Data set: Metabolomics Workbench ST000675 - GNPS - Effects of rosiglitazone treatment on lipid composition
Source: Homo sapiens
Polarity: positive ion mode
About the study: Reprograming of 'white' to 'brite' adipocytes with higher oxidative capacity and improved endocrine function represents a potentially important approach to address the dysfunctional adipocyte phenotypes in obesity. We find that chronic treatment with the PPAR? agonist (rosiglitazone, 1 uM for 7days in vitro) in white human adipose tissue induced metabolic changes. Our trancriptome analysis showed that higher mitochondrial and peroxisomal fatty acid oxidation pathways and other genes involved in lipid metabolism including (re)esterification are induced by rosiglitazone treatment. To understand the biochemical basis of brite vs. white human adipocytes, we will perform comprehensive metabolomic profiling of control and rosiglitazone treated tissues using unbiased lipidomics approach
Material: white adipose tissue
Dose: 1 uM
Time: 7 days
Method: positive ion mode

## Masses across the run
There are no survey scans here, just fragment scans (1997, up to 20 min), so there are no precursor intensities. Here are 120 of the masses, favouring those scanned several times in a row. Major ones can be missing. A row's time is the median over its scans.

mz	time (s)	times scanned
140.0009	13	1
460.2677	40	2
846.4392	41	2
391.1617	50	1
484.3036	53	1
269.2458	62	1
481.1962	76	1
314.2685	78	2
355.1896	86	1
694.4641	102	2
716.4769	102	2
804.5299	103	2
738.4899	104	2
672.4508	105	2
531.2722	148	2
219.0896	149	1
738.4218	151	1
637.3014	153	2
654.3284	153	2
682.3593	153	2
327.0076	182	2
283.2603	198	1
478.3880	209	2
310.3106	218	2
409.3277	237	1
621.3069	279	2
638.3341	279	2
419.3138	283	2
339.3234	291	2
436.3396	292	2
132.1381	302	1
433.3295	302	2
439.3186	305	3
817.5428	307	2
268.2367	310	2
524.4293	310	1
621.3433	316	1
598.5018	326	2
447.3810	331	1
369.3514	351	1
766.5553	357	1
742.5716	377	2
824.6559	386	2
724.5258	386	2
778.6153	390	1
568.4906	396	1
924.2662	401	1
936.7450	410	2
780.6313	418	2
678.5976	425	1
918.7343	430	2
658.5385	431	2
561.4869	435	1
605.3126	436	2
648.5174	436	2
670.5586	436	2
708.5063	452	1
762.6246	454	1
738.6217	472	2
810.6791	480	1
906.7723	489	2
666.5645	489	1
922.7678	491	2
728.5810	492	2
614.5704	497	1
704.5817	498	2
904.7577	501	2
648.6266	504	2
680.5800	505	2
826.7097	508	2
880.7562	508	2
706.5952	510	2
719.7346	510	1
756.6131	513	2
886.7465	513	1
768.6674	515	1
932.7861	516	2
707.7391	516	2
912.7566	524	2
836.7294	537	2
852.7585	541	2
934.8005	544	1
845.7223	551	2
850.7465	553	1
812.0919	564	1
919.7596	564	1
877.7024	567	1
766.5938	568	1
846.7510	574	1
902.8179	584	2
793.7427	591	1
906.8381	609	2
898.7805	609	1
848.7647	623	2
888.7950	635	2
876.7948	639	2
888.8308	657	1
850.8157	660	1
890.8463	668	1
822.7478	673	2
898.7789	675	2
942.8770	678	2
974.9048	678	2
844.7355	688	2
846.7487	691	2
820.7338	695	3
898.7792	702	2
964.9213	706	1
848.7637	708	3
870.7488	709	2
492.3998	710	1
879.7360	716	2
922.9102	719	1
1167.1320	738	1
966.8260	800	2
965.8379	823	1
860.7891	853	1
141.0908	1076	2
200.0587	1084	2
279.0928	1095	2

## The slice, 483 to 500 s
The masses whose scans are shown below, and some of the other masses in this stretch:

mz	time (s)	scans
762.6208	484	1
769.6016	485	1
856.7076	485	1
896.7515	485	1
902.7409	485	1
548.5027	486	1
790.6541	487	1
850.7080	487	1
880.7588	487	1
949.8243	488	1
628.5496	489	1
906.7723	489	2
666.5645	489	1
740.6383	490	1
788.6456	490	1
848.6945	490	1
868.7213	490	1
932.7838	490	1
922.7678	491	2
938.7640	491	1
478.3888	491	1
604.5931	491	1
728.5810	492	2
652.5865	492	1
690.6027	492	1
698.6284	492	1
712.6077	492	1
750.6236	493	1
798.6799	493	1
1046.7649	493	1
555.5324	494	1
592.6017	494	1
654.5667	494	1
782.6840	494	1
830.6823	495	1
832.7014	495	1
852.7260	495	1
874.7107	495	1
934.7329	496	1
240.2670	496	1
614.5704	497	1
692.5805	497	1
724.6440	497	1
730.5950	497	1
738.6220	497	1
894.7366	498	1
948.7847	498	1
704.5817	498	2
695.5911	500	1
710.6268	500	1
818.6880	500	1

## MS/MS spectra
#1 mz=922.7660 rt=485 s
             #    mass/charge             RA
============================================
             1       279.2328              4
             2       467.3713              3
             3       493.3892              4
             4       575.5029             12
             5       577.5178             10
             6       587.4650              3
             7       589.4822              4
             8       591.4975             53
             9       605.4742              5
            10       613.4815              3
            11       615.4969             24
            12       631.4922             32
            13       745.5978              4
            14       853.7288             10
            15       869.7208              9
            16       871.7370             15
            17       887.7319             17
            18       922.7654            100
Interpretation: Likely formula C55H100O9 ([M+NH4]+, ion C55H104NO9+).
Assigned peaks:
922.7654 precursor
887.7319 C55H99O8+ (loss of H2O + NH3)
869.7208 C55H97O7+ (loss of 2 H2O + NH3)
605.4742 C37H65O6+
591.4975 C37H67O5+
589.4822 C37H65O5+
577.5178 C37H69O4+
575.5029 C37H67O4+
493.3892 C30H53O5+
279.2328 C18H31O2+

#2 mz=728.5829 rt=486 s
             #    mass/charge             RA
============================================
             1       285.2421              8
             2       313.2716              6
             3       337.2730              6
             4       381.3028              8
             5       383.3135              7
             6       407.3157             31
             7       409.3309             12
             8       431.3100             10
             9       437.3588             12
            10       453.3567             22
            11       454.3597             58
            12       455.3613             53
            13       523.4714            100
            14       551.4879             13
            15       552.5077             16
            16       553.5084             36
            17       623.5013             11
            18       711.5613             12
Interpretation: Tentative composition C45H78NO6+. A better scan would help confirm this.
Assigned peaks:
711.5613 C45H75O6+ (loss of NH3)
623.5013 C41H67O4+
523.4714 C33H63O4+
453.3567 C27H49O5+
437.3588 C27H49O4+
409.3309 C25H45O4+
407.3157 C25H43O4+
383.3135 C23H43O4+
337.2730 C21H37O3+
313.2716 C19H37O3+
285.2421 C17H33O3+

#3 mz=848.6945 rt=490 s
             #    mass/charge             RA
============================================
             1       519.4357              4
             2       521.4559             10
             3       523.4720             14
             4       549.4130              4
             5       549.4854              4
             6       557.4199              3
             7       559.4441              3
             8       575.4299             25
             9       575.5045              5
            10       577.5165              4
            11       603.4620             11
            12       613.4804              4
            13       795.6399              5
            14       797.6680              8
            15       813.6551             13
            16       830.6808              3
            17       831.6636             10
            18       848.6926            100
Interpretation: Tentative composition C51H94NO8+.
Assigned peaks:
848.6926 precursor
831.6636 C51H91O8+ (loss of NH3)
830.6808 C51H92NO7+ (loss of H2O)
813.6551 C51H89O7+ (loss of H2O + NH3)
603.4620 C37H63O6+
577.5165 C37H69O4+
575.5045 C37H67O4+
575.4299 C35H59O6+
549.4854 C35H65O4+
549.4130 C33H57O6+
523.4720 C33H63O4+
521.4559 C33H61O4+

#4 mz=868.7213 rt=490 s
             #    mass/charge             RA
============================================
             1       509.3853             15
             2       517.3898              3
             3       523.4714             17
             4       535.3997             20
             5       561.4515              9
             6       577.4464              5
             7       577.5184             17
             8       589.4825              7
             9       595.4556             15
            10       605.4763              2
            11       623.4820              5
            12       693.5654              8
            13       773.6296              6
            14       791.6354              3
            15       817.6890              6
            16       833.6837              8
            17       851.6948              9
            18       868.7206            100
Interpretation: Mass differences fit NH3 to 851.6948, H2O + NH3 to 833.6837.

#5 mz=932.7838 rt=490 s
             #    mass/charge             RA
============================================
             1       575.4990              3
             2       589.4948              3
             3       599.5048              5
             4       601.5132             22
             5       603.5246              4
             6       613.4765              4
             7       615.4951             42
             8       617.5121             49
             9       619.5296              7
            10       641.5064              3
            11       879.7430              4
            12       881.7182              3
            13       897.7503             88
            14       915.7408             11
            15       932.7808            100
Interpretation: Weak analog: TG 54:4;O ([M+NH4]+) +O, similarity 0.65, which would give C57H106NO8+. Mass differences fit H2O + NH3 to 897.7503.

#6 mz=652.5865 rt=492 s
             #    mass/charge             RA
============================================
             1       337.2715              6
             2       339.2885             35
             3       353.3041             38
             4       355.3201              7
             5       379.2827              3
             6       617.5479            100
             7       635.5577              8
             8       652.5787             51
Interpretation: Lipid: DG 18:1_19:1 (C40H74O5, [M+NH4]+).
Assigned peaks:
635.5577 C40H75O5+ (loss of NH3)
617.5479 C40H73O4+ (loss of H2O + NH3)
355.3201 C22H43O3+
353.3041 C22H41O3+
339.2885 C21H39O3+
337.2715 C21H37O3+

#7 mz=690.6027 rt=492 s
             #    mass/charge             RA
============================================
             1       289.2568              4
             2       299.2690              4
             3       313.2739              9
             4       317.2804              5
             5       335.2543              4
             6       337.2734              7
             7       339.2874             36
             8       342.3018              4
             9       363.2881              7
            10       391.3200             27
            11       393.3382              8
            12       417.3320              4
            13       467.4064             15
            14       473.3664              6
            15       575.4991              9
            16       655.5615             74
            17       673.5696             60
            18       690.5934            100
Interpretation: Level 4: C43H80NO5+.
Assigned peaks:
655.5615 C43H75O4+ (loss of H2O + NH3)
575.4991 C37H67O4+
467.4064 C29H55O4+
393.3382 C25H45O3+
391.3200 C25H43O3+
363.2881 C23H39O3+
342.3018 C20H40NO3+
339.2874 C21H39O3+
337.2734 C21H37O3+
313.2739 C19H37O3+

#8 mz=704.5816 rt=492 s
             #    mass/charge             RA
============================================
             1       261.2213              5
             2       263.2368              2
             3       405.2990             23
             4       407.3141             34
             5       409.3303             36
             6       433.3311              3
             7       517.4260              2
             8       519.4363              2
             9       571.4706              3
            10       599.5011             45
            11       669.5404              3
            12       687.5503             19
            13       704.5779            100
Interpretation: [M+NH4]+ of TG 40:4, C43H74O6 (rule-based lipid annotation).
Assigned peaks:
704.5779 precursor
687.5503 C43H75O6+ (loss of NH3)
669.5404 C43H73O5+ (loss of H2O + NH3)
599.5011 C39H67O4+
571.4706 C37H63O4+
519.4363 C33H59O4+
433.3311 C27H45O4+
409.3303 C25H45O4+
407.3141 C25H43O4+
405.2990 C25H41O4+
261.2213 C18H29O+

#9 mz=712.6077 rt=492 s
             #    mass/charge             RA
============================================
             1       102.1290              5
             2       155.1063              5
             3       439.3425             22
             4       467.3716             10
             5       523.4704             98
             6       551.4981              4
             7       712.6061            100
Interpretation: Tentative composition C42H82NO7+.
Assigned peaks:
712.6061 precursor
523.4704 C33H63O4+
467.3716 C28H51O5+
439.3425 C26H47O5+
155.1063 C9H15O2+

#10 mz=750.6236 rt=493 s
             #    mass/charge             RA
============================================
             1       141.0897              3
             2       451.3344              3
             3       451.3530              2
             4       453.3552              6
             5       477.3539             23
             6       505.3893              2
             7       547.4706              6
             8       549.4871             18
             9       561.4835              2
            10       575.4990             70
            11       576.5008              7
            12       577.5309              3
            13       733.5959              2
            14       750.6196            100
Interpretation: Tentative composition C45H84NO7+.
Assigned peaks:
750.6196 precursor
575.4990 C37H67O4+
549.4871 C35H65O4+
547.4706 C35H63O4+
477.3539 C29H49O5+
453.3552 C27H49O5+
141.0897 C8H13O2+

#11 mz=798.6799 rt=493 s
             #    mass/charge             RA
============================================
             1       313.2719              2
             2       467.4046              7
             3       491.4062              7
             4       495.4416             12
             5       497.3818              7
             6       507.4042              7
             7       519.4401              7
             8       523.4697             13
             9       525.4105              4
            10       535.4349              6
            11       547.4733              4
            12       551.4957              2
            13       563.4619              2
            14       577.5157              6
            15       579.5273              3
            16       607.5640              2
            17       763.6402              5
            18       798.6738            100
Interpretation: Tentative composition C47H92NO8+.
Assigned peaks:
798.6738 precursor
763.6402 C47H87O7+ (loss of H2O + NH3)
607.5640 C39H75O4+
577.5157 C37H69O4+
525.4105 C31H57O6+
523.4697 C33H63O4+
497.3818 C29H53O6+
495.4416 C31H59O4+
313.2719 C19H37O3+

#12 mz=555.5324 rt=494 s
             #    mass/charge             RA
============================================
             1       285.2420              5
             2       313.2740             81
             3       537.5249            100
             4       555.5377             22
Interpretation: Ion formula C35H71O4+; adduct and structure open. Class: Glycerolipids.
Assigned peaks:
555.5377 precursor
537.5249 C35H69O3+ (loss of H2O)
313.2740 C19H37O3+
285.2420 C17H33O3+

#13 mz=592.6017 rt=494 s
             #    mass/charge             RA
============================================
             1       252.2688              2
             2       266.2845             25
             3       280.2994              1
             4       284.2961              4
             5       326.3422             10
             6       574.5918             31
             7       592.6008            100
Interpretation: Ion formula C39H78NO2+; adduct and structure open. Class: Sphingolipids.
Assigned peaks:
592.6008 precursor
574.5918 C39H76NO+ (loss of H2O)
326.3422 C21H44NO+
284.2961 C18H38NO+
266.2845 C18H36N+
252.2688 C17H34N+

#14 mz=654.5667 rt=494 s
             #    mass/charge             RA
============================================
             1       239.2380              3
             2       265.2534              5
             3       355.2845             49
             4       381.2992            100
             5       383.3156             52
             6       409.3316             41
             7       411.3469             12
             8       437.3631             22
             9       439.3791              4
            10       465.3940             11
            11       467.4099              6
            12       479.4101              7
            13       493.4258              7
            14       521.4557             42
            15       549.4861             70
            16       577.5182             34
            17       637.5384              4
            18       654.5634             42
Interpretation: [M+NH4]+ of TG 36:1, C39H72O6 (rule-based lipid annotation). Only the total of carbons and double bonds is known.
Assigned peaks:
654.5634 precursor
637.5384 C39H73O6+ (loss of NH3)
577.5182 C37H69O4+ (loss of C2H7NO2)
549.4861 C35H65O4+
521.4557 C33H61O4+
493.4258 C31H57O4+
479.4101 C30H55O4+
467.4099 C29H55O4+
465.3940 C29H53O4+
437.3631 C27H49O4+
411.3469 C25H47O4+
409.3316 C25H45O4+
383.3156 C23H43O4+
381.2992 C23H41O4+
355.2845 C21H39O4+
265.2534 C18H33O+

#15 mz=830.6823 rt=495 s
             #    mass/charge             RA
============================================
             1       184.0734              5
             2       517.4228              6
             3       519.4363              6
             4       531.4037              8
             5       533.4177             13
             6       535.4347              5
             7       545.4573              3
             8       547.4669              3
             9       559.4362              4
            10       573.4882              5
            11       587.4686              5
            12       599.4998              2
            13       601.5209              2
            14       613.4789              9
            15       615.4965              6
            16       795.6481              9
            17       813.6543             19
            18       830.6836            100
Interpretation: Likely formula C51H88O7 ([M+NH4]+, ion C51H92NO7+).
Assigned peaks:
830.6836 precursor
813.6543 C51H89O7+ (loss of NH3)
795.6481 C51H87O6+ (loss of H2O + NH3)
615.4965 C39H67O5+
613.4789 C39H65O5+
601.5209 C39H69O4+
599.4998 C39H67O4+
587.4686 C37H63O5+
573.4882 C37H65O4+
559.4362 C35H59O5+
545.4573 C35H61O4+
535.4347 C33H59O5+
533.4177 C33H57O5+
531.4037 C33H55O5+
519.4363 C33H59O4+
517.4228 C33H57O4+

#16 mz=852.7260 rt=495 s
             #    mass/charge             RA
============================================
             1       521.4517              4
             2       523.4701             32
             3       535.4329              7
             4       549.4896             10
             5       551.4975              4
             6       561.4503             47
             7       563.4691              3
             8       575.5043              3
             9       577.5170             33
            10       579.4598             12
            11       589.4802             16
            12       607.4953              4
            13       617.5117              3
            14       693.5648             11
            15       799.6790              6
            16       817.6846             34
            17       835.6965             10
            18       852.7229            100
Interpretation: Tentative composition C51H98NO8+.
Assigned peaks:
852.7229 precursor
835.6965 C51H95O8+ (loss of NH3)
817.6846 C51H93O7+ (loss of H2O + NH3)
799.6790 C51H91O6+ (loss of 2 H2O + NH3)
693.5648 C42H77O7+
607.4953 C37H67O6+
579.4598 C35H63O6+
577.5170 C37H69O4+
575.5043 C37H67O4+
563.4691 C35H63O5+
549.4896 C35H65O4+
535.4329 C33H59O5+
523.4701 C33H63O4+
521.4517 C33H61O4+

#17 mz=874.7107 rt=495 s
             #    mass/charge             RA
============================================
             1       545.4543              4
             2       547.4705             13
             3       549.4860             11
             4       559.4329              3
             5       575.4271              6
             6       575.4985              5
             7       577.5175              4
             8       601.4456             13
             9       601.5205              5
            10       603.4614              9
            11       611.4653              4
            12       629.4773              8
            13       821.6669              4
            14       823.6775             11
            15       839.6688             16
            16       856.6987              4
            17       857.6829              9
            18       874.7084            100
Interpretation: Ion formula C53H96NO8+; adduct and structure open. Class: Glycerolipids.
Assigned peaks:
874.7084 precursor
857.6829 C53H93O8+ (loss of NH3)
856.6987 C53H94NO7+ (loss of H2O)
839.6688 C53H91O7+ (loss of H2O + NH3)
821.6669 C53H89O6+ (loss of 2 H2O + NH3)
629.4773 C39H65O6+
603.4614 C37H63O6+
601.5205 C39H69O4+
601.4456 C37H61O6+
577.5175 C37H69O4+
575.4985 C37H67O4+
575.4271 C35H59O6+
559.4329 C35H59O5+
549.4860 C35H65O4+
547.4705 C35H63O4+
545.4543 C35H61O4+

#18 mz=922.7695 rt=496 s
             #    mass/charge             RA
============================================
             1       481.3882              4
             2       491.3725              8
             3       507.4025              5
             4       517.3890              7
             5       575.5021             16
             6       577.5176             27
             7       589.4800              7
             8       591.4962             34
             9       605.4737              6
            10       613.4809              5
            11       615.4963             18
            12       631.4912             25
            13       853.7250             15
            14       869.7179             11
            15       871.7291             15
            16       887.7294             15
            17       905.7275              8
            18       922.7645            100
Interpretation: Tentative composition C55H104NO9+.
Assigned peaks:
922.7645 precursor
887.7294 C55H99O8+ (loss of H2O + NH3)
869.7179 C55H97O7+ (loss of 2 H2O + NH3)
605.4737 C37H65O6+
591.4962 C37H67O5+
589.4800 C37H65O5+
577.5176 C37H69O4+
575.5021 C37H67O4+
491.3725 C30H51O5+
481.3882 C29H53O5+

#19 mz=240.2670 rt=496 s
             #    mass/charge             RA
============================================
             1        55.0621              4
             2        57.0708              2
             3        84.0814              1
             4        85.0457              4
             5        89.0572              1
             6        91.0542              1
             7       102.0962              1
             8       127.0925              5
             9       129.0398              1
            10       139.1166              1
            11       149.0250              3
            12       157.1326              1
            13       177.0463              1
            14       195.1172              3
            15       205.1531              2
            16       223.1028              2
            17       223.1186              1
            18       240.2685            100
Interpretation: No confident match or formula.

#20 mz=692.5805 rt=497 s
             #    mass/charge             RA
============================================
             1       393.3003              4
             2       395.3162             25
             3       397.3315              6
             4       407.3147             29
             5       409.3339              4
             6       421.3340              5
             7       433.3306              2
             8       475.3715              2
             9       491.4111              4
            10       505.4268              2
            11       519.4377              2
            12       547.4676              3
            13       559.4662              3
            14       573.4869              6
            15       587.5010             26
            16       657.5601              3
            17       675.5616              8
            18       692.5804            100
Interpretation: [M+NH4]+ of TG 39:3, C42H74O6 (rule-based lipid annotation).
Assigned peaks:
692.5804 precursor
675.5616 C42H75O6+ (loss of NH3)
587.5010 C38H67O4+
573.4869 C37H65O4+
547.4676 C35H63O4+
519.4377 C33H59O4+
505.4268 C32H57O4+
491.4111 C31H55O4+
433.3306 C27H45O4+
421.3340 C26H45O4+
409.3339 C25H45O4+
407.3147 C25H43O4+
397.3315 C24H45O4+
395.3162 C24H43O4+
393.3003 C24H41O4+

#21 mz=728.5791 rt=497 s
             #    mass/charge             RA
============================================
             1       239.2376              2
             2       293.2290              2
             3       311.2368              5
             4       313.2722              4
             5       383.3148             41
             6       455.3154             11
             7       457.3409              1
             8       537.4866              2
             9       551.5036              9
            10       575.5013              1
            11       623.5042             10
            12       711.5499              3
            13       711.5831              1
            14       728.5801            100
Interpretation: Likely formula C45H74O6 ([M+NH4]+, ion C45H78NO6+). Class: Glycerolipids.
Assigned peaks:
728.5801 precursor
711.5499 C45H75O6+ (loss of NH3)
623.5042 C41H67O4+
551.5036 C35H67O4+
537.4866 C34H65O4+
455.3154 C29H43O4+
383.3148 C23H43O4+
313.2722 C19H37O3+
311.2368 C22H31O+
239.2376 C16H31O+

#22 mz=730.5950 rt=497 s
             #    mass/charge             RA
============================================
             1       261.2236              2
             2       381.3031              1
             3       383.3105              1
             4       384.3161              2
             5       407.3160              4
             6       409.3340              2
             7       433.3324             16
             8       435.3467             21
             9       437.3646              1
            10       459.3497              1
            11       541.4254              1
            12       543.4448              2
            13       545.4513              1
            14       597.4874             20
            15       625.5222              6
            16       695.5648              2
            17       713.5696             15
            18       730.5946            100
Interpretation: triacylglycerol; TG 42:5; C45H76O6; [M+NH4]+. Sum composition; the individual chains are not resolved.
Assigned peaks:
730.5946 precursor
713.5696 C45H77O6+ (loss of NH3)
695.5648 C45H75O5+ (loss of H2O + NH3)
625.5222 C41H69O4+
597.4874 C39H65O4+
543.4448 C35H59O4+
541.4254 C35H57O4+
459.3497 C29H47O4+
437.3646 C27H49O4+
435.3467 C27H47O4+
433.3324 C27H45O4+
407.3160 C25H43O4+

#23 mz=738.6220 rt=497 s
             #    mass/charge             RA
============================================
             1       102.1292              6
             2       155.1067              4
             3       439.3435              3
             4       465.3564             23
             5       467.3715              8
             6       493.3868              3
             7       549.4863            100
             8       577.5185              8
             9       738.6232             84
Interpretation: Candidate ion formulas, none certain: C44H84NO7+, score 0.78. Assuming C44H84NO7+: assigned product ions: 577.5185 C37H69O4+, 549.4863 C35H65O4+, 467.3715 C28H51O5+, 465.3564 C28H49O5+, 155.1067 C9H15O2+.

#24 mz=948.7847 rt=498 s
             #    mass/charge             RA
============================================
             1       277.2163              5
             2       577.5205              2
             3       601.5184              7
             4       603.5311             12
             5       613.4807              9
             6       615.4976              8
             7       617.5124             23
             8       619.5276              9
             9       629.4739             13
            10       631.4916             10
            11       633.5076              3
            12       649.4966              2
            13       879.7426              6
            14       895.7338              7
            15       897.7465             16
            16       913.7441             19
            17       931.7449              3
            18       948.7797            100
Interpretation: Tentative composition C57H106NO9+.
Assigned peaks:
948.7797 precursor
913.7441 C57H101O8+ (loss of H2O + NH3)
895.7338 C57H99O7+ (loss of 2 H2O + NH3)
633.5076 C39H69O6+
631.4916 C39H67O6+
619.5276 C39H71O5+
617.5124 C39H69O5+
615.4976 C39H67O5+
603.5311 C39H71O4+
601.5184 C39H69O4+
577.5205 C37H69O4+
277.2163 C18H29O2+

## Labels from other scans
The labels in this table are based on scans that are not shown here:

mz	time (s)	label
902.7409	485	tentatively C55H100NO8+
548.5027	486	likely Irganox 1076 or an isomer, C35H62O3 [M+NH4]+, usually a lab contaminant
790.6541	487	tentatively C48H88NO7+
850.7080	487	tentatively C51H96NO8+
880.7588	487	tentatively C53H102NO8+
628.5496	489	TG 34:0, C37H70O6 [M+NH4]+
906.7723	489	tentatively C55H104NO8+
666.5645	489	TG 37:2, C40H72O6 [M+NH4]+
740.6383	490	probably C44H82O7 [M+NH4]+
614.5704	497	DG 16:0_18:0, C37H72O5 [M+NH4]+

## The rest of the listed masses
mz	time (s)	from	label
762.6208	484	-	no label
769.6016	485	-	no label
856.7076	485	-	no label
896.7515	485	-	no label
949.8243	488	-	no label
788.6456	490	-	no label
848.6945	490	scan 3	tentatively C51H94NO8+
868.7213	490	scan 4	no label
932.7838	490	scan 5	no label
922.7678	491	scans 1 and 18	probably C55H100O9 [M+NH4]+
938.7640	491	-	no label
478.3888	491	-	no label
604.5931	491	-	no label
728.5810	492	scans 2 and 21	probably C45H74O6 [M+NH4]+
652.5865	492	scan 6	DG 18:1_19:1, C40H74O5 [M+NH4]+
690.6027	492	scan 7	C43H80NO5+
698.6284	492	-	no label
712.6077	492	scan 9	tentatively C42H82NO7+
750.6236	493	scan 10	tentatively C45H84NO7+
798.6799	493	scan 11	tentatively C47H92NO8+
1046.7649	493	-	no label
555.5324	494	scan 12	C35H71O4+
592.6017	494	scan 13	C39H78NO2+
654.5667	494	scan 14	TG 36:1, C39H72O6 [M+NH4]+
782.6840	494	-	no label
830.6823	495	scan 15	probably C51H88O7 [M+NH4]+
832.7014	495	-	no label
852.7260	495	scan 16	tentatively C51H98NO8+
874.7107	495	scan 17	C53H96NO8+
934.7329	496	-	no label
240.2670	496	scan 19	no label
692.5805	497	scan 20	TG 39:3, C42H74O6 [M+NH4]+
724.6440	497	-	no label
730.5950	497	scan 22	TG 42:5, C45H76O6 [M+NH4]+
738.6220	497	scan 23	no label
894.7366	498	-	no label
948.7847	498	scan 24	tentatively C57H106NO9+
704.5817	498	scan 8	TG 40:4, C43H74O6 [M+NH4]+
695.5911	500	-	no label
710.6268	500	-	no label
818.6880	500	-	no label